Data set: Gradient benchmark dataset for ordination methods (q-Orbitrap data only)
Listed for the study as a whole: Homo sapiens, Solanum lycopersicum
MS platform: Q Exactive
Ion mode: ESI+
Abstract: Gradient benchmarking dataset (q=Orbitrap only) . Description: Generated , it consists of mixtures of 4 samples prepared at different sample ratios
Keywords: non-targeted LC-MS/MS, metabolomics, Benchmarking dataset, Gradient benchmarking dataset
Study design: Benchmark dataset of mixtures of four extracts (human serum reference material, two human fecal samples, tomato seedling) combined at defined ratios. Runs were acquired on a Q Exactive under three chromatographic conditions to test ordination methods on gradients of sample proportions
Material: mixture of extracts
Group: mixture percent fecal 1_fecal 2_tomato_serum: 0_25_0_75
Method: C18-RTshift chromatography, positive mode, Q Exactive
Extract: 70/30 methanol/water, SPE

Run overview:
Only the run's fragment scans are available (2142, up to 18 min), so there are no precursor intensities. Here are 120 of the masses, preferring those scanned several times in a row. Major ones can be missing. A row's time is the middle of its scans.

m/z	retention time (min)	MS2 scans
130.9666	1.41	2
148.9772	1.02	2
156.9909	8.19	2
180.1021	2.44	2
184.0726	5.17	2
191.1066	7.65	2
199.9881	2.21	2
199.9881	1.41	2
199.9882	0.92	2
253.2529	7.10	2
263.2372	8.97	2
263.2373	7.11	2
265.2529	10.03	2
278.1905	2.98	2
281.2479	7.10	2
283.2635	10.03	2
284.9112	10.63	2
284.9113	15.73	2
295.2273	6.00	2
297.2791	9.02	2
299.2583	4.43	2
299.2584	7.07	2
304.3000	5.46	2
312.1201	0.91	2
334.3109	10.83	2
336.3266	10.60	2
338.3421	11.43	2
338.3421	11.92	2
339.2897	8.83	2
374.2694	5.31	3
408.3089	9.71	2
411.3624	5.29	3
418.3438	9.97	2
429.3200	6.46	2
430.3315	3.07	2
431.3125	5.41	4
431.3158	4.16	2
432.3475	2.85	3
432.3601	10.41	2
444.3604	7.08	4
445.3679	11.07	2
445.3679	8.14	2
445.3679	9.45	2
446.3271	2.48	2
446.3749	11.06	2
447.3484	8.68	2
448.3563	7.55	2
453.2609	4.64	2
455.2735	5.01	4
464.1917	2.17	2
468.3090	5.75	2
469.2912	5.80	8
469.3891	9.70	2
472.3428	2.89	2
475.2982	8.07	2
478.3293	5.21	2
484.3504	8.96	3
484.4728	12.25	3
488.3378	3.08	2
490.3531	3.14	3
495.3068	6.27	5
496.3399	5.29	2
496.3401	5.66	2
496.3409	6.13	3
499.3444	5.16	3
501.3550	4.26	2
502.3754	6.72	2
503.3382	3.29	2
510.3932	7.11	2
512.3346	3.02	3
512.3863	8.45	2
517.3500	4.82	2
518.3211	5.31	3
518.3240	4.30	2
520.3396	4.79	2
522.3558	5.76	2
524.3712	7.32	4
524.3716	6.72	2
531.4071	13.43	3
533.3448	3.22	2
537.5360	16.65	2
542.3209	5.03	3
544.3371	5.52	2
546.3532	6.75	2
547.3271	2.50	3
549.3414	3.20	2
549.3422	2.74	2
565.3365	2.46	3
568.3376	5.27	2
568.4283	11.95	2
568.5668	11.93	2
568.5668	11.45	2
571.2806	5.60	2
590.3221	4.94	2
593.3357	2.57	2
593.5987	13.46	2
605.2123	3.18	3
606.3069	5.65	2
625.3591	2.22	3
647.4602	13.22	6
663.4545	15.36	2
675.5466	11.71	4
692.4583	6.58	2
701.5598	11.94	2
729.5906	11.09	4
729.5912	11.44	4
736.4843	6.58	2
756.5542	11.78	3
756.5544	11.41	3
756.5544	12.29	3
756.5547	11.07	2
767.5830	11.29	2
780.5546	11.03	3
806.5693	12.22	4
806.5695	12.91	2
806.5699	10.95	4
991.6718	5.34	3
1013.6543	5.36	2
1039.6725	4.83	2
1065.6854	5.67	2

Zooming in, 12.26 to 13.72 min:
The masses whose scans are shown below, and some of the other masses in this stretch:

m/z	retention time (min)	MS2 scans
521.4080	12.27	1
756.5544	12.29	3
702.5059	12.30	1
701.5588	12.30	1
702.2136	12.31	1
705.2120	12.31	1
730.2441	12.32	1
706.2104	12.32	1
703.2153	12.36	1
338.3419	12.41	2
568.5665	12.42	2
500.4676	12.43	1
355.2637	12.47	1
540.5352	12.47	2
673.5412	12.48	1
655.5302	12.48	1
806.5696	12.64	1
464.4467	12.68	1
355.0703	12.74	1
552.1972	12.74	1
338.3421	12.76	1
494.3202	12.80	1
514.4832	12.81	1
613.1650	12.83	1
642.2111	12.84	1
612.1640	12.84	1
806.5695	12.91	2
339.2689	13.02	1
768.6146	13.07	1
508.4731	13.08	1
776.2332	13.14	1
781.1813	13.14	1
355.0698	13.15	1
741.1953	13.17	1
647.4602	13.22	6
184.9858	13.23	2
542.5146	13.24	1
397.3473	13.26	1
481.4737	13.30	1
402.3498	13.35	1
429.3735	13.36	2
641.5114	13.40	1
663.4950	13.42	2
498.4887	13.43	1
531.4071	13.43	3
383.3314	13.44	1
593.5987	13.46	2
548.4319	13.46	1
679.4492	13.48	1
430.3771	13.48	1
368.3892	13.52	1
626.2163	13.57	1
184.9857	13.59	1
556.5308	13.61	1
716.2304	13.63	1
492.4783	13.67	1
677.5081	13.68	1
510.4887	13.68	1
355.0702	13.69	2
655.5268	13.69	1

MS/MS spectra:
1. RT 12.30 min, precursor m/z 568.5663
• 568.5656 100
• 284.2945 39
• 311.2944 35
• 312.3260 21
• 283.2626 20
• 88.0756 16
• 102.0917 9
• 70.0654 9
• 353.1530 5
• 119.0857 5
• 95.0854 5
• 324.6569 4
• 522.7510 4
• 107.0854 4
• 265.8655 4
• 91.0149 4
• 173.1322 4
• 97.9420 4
The ion is C36H74NO3+. Estimated probability 0.99.
Fragment ions: 568.5656: C36H74NO3+ (precursor); 312.3260: C20H42NO+; 311.2944: C20H39O2+; 284.2945: C18H38NO+; 283.2626: C18H35O2+; 173.1322: C13H17+; 119.0857: C9H11+; 107.0854: C8H11+; 95.0854: C7H11+

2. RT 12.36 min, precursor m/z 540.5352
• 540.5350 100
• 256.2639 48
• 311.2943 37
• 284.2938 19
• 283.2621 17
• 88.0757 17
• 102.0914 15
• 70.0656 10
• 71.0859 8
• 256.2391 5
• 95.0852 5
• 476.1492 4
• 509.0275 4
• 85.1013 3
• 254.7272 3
The ion is C34H70NO3+. Estimated probability 0.99.
Fragment ions: 540.5350: C34H70NO3+ (precursor); 311.2943: C20H39O2+; 284.2938: C18H38NO+; 283.2621: C18H35O2+; 256.2639: C16H34NO+; 102.0914: C5H12NO+; 95.0852: C7H11+; 88.0757: C4H10NO+; 85.1013: C6H13+; 71.0859: C5H11+; 70.0656: C4H8N+

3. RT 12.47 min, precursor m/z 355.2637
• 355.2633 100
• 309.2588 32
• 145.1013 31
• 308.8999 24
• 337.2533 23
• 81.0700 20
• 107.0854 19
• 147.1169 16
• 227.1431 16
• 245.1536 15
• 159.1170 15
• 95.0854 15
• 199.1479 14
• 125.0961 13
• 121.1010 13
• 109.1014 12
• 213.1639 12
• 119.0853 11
[M+H-2H2O]+ of C24H38O4; best candidate, uncertain: 12-Ketolithocholic acid, CC(CCC(=O)O)C1CCC2C3CCC4CC(O)CCC4(C)C3CC(=O)C12C. Estimated probability 0.69.
Fragment ions: 355.2633: C24H35O2+ (precursor); 337.2533: C24H33O+ (loss of H2O); 309.2588: C23H33+ (loss of CH2O2); 245.1536: C16H21O2+; 227.1431: C16H19O+; 213.1639: C16H21+; 199.1479: C15H19+; 159.1170: C12H15+; 147.1169: C11H15+; 145.1013: C11H13+; 125.0961: C8H13O+; 121.1010: C9H13+; 119.0853: C9H11+; 109.1014: C8H13+; 107.0854: C8H11+; 95.0854: C7H11+; 81.0700: C6H9+
Chance of each structure for C24H38O4 [M+H-2H2O]+: 12-Ketolithocholic acid, CC(CCC(=O)O)C1CCC2C3CCC4CC(O)CCC4(C)C3CC(=O)C12C: 69%; 7beta-Hydroxy-12-oxo-5beta-cholan-24-oic Acid, CC(CCC(=O)O)C1CCC2C3C(O)CC4CCCCC4(C)C3CC(=O)C12C: 6%; CC(CC(O)C(=O)O)C1CCC2C3CCC4CCCCC4(C)C3CC(=O)C12C: 5%; 3alpha,7beta-Dihydroxy-5beta-chol-22-en-24-oic Acid, CC(C=CC(=O)O)C1CCC2C3C(O)CC4CC(O)CCC4(C)C3CCC12C: 4%; other: 16%

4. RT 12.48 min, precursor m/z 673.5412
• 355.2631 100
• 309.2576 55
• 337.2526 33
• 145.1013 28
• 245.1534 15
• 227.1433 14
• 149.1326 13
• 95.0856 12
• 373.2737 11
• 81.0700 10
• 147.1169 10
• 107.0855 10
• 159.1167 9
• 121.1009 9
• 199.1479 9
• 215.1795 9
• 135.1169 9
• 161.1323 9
C42H73O6+; most likely C42H72O6 as [M+H]+. No structure assigned. Estimated probability 0.77.
Fragment ions: 373.2737: C24H37O3+; 355.2631: C24H35O2+; 337.2526: C24H33O+; 309.2576: C23H33+; 245.1534: C16H21O2+; 227.1433: C16H19O+; 215.1795: C16H23+; 199.1479: C15H19+; 161.1323: C12H17+; 159.1167: C12H15+; 149.1326: C11H17+; 147.1169: C11H15+; 145.1013: C11H13+; 135.1169: C10H15+; 121.1009: C9H13+; 107.0855: C8H11+; 95.0856: C7H11+; 81.0700: C6H9+
Chance of each structure for C42H72O6 [M+H]+: CCCCCCC(O)CCCCCCCCCCC(=O)OC1CCC2(C)C(CCC3C2CC(=O)C2(C)C(C(C)CCC(=O)O)CCC32)C1 (in silico): 9%; CCCCCCCCC=CCCCCCCCC(=O)OC1CCC2(C)C(C1)CC(O)C1C2CC(O)C2(C)C(C(C)CCC(=O)O)CCC12: 3%; other: 88%

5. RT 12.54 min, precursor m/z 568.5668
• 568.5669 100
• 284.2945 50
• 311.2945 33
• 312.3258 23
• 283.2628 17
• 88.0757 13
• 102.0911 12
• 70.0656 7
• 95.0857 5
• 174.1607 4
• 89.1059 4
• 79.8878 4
The ion is C36H74NO3+. Estimated probability 0.99.
Fragment ions: 568.5669: C36H74NO3+ (precursor); 312.3258: C20H42NO+; 311.2945: C20H39O2+; 284.2945: C18H38NO+; 283.2628: C18H35O2+; 95.0857: C7H11+

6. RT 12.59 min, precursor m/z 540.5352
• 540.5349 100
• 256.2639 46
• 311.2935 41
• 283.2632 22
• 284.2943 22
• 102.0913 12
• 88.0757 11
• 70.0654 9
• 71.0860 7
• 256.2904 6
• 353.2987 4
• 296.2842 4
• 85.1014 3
The ion is C34H70NO3+. Estimated probability 0.99.
Fragment ions: 540.5349: C34H70NO3+ (precursor); 311.2935: C20H39O2+; 284.2943: C18H38NO+; 283.2632: C18H35O2+; 256.2639: C16H34NO+; 102.0913: C5H12NO+; 88.0757: C4H10NO+; 85.1014: C6H13+; 71.0860: C5H11+; 70.0654: C4H8N+

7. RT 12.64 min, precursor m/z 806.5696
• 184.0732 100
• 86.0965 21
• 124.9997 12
Fragments are those of a phosphatidylcholine. Mass fits PC 38:6, C46H80NO8P, as [M+H]+.
Fragment ions: 184.0732: C5H15NO4P+; 124.9997: C2H6O4P+; 86.0965: C5H12N+

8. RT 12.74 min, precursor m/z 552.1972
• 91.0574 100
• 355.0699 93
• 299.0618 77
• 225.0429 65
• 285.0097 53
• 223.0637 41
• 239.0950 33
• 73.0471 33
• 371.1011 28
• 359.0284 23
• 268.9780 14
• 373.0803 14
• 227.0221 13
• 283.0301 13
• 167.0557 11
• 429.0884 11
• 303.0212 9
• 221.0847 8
Likely siloxane background ion. Estimated probability 0.95.

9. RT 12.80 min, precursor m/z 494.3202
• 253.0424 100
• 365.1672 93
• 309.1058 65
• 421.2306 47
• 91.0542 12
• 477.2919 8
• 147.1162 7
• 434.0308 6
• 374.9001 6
Fragments with one fitting formula: 91.0542 C7H7+. Ranked ion formulas (unconfirmed): C30H44N3OS+, score 0.45; C24H45N3NaO6+, score 0.13.

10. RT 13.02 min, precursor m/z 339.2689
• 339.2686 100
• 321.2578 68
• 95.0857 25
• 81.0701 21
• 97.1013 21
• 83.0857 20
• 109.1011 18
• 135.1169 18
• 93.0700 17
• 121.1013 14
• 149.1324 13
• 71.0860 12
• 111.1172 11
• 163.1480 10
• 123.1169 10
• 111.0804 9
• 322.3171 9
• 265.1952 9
Best ion formula, uncertain: C24H35O+. Estimated probability 0.56.
Fragment ions: 339.2686: C24H35O+ (precursor); 321.2578: C24H33+ (loss of H2O); 265.1952: C20H25+ (loss of C4H10O); 163.1480: C12H19+; 149.1324: C11H17+; 135.1169: C10H15+; 123.1169: C9H15+; 121.1013: C9H13+; 111.1172: C8H15+; 111.0804: C7H11O+; 109.1011: C8H13+; 97.1013: C7H13+; 95.0857: C7H11+; 93.0700: C7H9+; 83.0857: C6H11+; 81.0701: C6H9+; 71.0860: C5H11+

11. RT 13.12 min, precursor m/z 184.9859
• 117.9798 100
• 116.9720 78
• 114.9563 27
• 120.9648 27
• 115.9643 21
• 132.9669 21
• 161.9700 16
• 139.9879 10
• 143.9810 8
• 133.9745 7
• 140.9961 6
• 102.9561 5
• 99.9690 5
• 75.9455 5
Likely inorganic or metal-containing ion. Estimated probability 0.80.

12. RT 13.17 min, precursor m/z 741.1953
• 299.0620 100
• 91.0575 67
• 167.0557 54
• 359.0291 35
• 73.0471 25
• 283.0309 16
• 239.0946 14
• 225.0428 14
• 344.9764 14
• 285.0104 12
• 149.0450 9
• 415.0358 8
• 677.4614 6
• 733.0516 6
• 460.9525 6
Likely siloxane background ion. Estimated probability 0.95.

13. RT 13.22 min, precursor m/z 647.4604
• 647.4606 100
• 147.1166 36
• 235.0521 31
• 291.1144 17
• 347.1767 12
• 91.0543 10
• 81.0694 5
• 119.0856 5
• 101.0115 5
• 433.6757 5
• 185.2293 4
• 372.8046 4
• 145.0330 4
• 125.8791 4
[M+H]+ of C42H63O3P; best candidate, uncertain: Irgafos 168, CC(C)(C)c1ccc(OP(Oc2ccc(C(C)(C)C)cc2C(C)(C)C)Oc2ccc(C(C)(C)C)cc2C(C)(C)C)c(C(C)(C)C)c1. Estimated probability 0.60.
Fragment ions: 647.4606: C42H64O3P+ (precursor); 347.1767: C20H28O3P+; 291.1144: C16H20O3P+; 235.0521: C12H12O3P+; 147.1166: C11H15+; 119.0856: C9H11+; 91.0543: C7H7+; 81.0694: C6H9+
Chance of each structure for C42H63O3P [M+H]+: Irgafos 168, CC(C)(C)c1ccc(OP(Oc2ccc(C(C)(C)C)cc2C(C)(C)C)Oc2ccc(C(C)(C)C)cc2C(C)(C)C)c(C(C)(C)C)c1: 60%; tris(3,5-ditert-butylphenyl) phosphite, CC(C)(C)c1cc(OP(Oc2cc(C(C)(C)C)cc(C(C)(C)C)c2)Oc2cc(C(C)(C)C)cc(C(C)(C)C)c2)cc(C(C)(C)C)c1: 4%; other: 36%

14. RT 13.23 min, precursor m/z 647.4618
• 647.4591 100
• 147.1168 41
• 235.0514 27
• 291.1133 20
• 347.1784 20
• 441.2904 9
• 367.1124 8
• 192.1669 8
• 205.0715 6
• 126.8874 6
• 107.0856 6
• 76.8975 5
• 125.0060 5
[M+H]+ of C42H63O3P; best candidate, uncertain: Irgafos 168, CC(C)(C)c1ccc(OP(Oc2ccc(C(C)(C)C)cc2C(C)(C)C)Oc2ccc(C(C)(C)C)cc2C(C)(C)C)c(C(C)(C)C)c1. Estimated probability 0.61.
Fragment ions: 647.4591: C42H64O3P+ (precursor); 235.0514: C12H12O3P+; 147.1168: C11H15+; 107.0856: C8H11+
Chance of each structure for C42H63O3P [M+H]+: Irgafos 168, CC(C)(C)c1ccc(OP(Oc2ccc(C(C)(C)C)cc2C(C)(C)C)Oc2ccc(C(C)(C)C)cc2C(C)(C)C)c(C(C)(C)C)c1: 61%; tris(3,5-ditert-butylphenyl) phosphite, CC(C)(C)c1cc(OP(Oc2cc(C(C)(C)C)cc(C(C)(C)C)c2)Oc2cc(C(C)(C)C)cc(C(C)(C)C)c2)cc(C(C)(C)C)c1: 4%; other: 35%

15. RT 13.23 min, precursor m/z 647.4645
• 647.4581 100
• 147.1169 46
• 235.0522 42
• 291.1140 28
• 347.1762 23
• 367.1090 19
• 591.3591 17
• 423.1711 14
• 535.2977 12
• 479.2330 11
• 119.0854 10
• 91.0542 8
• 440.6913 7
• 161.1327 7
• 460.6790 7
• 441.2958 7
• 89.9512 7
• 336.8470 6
Fragments with one fitting formula: 161.1327 C12H17+, 147.1169 C11H15+, 119.0854 C9H11+, 91.0542 C7H7+. Commonly read as 91.0542 (benzyl or tropylium), though other structures fit. Ranked ion formulas (unconfirmed): C35H68O8P+, score 0.32.

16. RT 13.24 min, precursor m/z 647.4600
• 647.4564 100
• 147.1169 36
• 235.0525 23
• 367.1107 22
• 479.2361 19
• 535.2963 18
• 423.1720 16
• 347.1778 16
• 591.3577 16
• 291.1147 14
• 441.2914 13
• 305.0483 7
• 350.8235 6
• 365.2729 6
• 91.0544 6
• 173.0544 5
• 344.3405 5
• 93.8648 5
Best ion formula, uncertain: C42H64O3P+. This scan alone may not settle the call.

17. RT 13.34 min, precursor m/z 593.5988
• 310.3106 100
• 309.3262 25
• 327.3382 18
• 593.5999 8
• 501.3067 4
Tentatively CCCCCCCCCCCCCCCCCC(=O)NCCNC(=O)CCCCCCCCCCCCCCCCC or a related isomer (C38H76N2O2, [M+H]+). Estimated probability 0.52.
Fragment ions: 593.5999: C38H77N2O2+ (precursor); 327.3382: C20H43N2O+; 310.3106: C20H40NO+; 309.3262: C20H41N2+
Chance of each structure for C38H76N2O2 [M+H]+: CCCCCCCCCCCCCCCCCC(=O)NCCNC(=O)CCCCCCCCCCCCCCCCC: 44%; other: 56%

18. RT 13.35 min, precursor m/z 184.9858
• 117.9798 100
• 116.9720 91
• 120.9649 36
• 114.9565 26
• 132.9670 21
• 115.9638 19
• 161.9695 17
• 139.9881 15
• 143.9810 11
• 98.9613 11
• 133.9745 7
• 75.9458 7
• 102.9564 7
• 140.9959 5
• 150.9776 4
Likely inorganic or metal-containing ion. Estimated probability 0.80.

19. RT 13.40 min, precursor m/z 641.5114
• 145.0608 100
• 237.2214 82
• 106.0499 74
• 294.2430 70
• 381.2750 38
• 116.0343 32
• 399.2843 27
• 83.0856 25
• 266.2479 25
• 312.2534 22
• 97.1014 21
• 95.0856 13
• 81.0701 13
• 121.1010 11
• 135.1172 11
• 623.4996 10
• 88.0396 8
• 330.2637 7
C36H69N2O7+; most likely C36H68N2O7 as [M+H]+. No structure assigned. Estimated probability 0.99. Likely class: Carboxylic acids and derivatives.
Fragment ions: 623.4996: C36H67N2O6+ (loss of H2O); 399.2843: C21H39N2O5+; 381.2750: C21H37N2O4+; 330.2637: C18H36NO4+; 312.2534: C18H34NO3+; 294.2430: C18H32NO2+; 266.2479: C17H32NO+; 237.2214: C16H29O+; 145.0608: C5H9N2O3+; 135.1172: C10H15+; 121.1010: C9H13+; 116.0343: C4H6NO3+; 106.0499: C3H8NO3+; 97.1014: C7H13+; 95.0856: C7H11+; 88.0396: C3H6NO2+; 83.0856: C6H11+; 81.0701: C6H9+
Chance of each structure for C36H68N2O7 [M+H]+: CC(C)CCCCCCCCCCCC(=O)OC(CCCCCCCCCCC(C)C)CC(=O)NCC(=O)NC(CO)C(=O)O: 10%; Topostin D (D640), CCCCCCCCCCCCCC(CC(=O)NCC(=O)NC(CO)C(=O)O)OC(=O)CCCCCCCCCCCC(C)C: 8%; other: 82%

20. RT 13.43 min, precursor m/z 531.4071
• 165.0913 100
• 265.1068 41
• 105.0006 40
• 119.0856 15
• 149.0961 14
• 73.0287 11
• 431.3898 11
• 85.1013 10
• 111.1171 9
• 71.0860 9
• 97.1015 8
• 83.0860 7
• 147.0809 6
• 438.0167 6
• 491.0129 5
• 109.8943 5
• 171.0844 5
Tentatively Cc1c(C)c(OC(=O)CCC(=O)O)c(C)c2c1CCC(C)(CCCC(C)CCCC(C)CCCC(C)C)O2 or a related isomer (C33H54O5, [M+H]+). Estimated probability 0.53. Likely class: Prenol lipids.
Fragment ions: 431.3898: C29H51O2+; 265.1068: C14H17O5+; 165.0913: C10H13O2+; 149.0961: C10H13O+; 147.0809: C10H11O+; 119.0856: C9H11+; 111.1171: C8H15+; 97.1015: C7H13+; 85.1013: C6H13+; 83.0860: C6H11+; 73.0287: C3H5O2+; 71.0860: C5H11+

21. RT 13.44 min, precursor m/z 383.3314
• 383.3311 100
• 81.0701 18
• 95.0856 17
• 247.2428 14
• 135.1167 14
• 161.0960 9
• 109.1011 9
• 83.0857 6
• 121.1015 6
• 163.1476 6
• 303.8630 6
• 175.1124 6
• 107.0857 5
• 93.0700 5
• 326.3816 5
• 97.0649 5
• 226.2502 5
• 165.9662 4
C27H43O+; most likely C27H42O as [M+H]+. No structure assigned. Estimated probability 0.76.
Fragment ions: 383.3311: C27H43O+ (precursor); 247.2428: C18H31+; 175.1124: C12H15O+; 163.1476: C12H19+; 161.0960: C11H13O+; 135.1167: C10H15+; 121.1015: C9H13+; 109.1011: C8H13+; 107.0857: C8H11+; 97.0649: C6H9O+; 95.0856: C7H11+; 93.0700: C7H9+; 83.0857: C6H11+; 81.0701: C6H9+

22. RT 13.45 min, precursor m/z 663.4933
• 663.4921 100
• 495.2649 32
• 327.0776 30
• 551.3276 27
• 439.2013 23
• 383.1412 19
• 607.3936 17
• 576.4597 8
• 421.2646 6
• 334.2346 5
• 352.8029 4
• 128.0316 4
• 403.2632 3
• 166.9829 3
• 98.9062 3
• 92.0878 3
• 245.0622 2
Comes out with scan 19, and together they fit one molecule, C36H68N2O7, as [M+H]+ there and [M+Na]+ here. That would make the ion C36H68N2NaO7+.

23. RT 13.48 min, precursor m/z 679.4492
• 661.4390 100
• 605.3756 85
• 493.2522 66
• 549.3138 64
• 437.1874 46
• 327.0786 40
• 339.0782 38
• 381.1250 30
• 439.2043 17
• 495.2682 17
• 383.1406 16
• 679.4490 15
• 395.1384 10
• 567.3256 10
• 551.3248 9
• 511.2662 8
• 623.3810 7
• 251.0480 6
Losses from the precursor: H2O to 661.4390. Ranked ion formulas (unconfirmed): C32H63N4O11+, score 0.13.

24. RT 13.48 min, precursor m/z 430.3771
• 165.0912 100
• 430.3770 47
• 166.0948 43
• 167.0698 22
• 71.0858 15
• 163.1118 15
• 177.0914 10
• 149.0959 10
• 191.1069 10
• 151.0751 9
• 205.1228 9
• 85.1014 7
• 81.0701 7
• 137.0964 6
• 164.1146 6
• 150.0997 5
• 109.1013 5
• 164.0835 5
Best ion formula, uncertain: C29H49O2+. The selected precursor is its M+1 isotope peak. Estimated probability 0.81.

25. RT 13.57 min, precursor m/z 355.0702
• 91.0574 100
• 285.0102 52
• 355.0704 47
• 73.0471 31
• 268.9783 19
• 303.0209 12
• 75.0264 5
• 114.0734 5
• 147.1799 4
Likely siloxane background ion. Estimated probability 0.95.

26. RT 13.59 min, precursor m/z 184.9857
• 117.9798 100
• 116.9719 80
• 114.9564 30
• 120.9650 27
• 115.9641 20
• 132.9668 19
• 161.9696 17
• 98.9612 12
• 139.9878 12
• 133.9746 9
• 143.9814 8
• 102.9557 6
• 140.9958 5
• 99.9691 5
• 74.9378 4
Likely inorganic or metal-containing ion. Estimated probability 0.80.

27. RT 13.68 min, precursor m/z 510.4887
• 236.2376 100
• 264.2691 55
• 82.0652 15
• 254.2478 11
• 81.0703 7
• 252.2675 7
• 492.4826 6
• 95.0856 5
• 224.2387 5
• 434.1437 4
Tentatively the lipid Cer 32:1;O2 (C32H63NO3, [M+H]+). Estimated probability 0.57.
Fragment ions: 264.2691: C18H34N+; 254.2478: C16H32NO+; 236.2376: C16H30N+; 95.0856: C7H11+; 82.0652: C5H8N+; 81.0703: C6H9+

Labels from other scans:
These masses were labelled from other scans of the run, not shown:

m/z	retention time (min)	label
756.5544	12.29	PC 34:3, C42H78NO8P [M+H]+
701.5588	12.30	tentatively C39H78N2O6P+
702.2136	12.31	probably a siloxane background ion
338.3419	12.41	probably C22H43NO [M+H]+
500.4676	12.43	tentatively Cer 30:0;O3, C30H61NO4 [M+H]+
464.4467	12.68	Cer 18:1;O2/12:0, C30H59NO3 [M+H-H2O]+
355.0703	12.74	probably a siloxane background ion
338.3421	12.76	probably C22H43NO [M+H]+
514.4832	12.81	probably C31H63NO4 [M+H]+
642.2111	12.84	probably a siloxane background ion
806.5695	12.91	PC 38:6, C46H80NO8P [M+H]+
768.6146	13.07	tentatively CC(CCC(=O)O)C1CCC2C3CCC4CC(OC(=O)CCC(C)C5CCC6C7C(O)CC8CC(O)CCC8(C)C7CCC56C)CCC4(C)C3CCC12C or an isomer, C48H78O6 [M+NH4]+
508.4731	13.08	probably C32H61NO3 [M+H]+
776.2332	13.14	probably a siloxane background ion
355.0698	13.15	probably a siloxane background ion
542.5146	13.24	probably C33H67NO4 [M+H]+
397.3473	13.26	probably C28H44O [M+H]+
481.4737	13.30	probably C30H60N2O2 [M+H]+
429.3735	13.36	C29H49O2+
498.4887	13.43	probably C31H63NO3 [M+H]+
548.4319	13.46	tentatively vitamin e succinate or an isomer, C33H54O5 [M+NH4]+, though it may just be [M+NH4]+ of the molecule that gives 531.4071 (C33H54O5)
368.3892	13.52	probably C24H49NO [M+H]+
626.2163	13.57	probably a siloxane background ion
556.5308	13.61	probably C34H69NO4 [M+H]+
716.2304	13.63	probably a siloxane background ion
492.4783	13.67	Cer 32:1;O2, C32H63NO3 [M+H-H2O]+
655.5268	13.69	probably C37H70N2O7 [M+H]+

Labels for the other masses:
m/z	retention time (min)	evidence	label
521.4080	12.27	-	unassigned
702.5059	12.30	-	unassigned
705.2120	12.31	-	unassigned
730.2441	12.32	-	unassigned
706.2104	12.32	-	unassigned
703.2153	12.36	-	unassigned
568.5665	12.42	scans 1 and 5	C36H74NO3+
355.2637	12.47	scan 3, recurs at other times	tentatively 12-Ketolithocholic acid, C24H38O4 [M+H-2H2O]+ (perhaps background, or a peak's tail)
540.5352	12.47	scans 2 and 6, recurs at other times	C34H70NO3+ (perhaps background, or a peak's tail)
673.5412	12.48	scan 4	probably C42H72O6 [M+H]+
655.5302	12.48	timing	probably [M+H-H2O]+ of the molecule that gives 673.5412 (C42H72O6)
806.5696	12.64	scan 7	PC 38:6, C46H80NO8P [M+H]+
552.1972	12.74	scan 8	probably a siloxane background ion
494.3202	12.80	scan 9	unassigned
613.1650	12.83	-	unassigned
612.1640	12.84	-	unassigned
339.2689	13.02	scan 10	tentatively C24H35O+
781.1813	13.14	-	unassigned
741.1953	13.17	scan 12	probably a siloxane background ion
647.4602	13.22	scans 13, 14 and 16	tentatively Irgafos 168, C42H63O3P [M+H]+, usually a lab contaminant
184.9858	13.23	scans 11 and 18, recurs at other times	probably an inorganic or metal-containing ion (perhaps background, or a peak's tail)
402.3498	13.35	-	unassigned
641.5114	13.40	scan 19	probably C36H68N2O7 [M+H]+
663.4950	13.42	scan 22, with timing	probably [M+Na]+ of the molecule that gives 641.5114 (C36H68N2O7)
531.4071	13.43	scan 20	tentatively Cc1c(C)c(OC(=O)CCC(=O)O)c(C)c2c1CCC(C)(CCCC(C)CCCC(C)CCCC(C)C)O2 or an isomer, C33H54O5 [M+H]+
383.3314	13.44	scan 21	probably C27H42O [M+H]+
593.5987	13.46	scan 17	tentatively CCCCCCCCCCCCCCCCCC(=O)NCCNC(=O)CCCCCCCCCCCCCCCCC or an isomer, C38H76N2O2 [M+H]+, usually a lab contaminant
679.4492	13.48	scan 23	unassigned
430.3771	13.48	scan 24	perhaps an isotope peak of C29H49O2+
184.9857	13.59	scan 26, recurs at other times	probably an inorganic or metal-containing ion (perhaps background, or a peak's tail)
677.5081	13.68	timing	probably [M+Na]+ of the molecule that gives 655.5268 (C37H70N2O7)
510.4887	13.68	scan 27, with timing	probably [M+H]+ of the molecule that gives 492.4783 (Cer 32:1;O2)
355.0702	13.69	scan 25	probably a siloxane background ion

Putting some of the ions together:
- At 12.48 min, 2 masses probably come from one molecule, C42H72O6: 673.5412 [M+H]+ and 655.5302 [M+H-H2O]+.
- At 13.40 min, 2 masses probably come from one molecule, C36H68N2O7: 641.5114 [M+H]+ and 663.4950 [M+Na]+.
- At 13.67 min, 2 masses probably come from one molecule, Cer 32:1;O2 (C32H63NO3): 492.4783 [M+H-H2O]+ and 510.4887 [M+H]+.
- At 13.69 min, 2 masses probably come from one molecule, C37H70N2O7: 655.5268 [M+H]+ and 677.5081 [M+Na]+.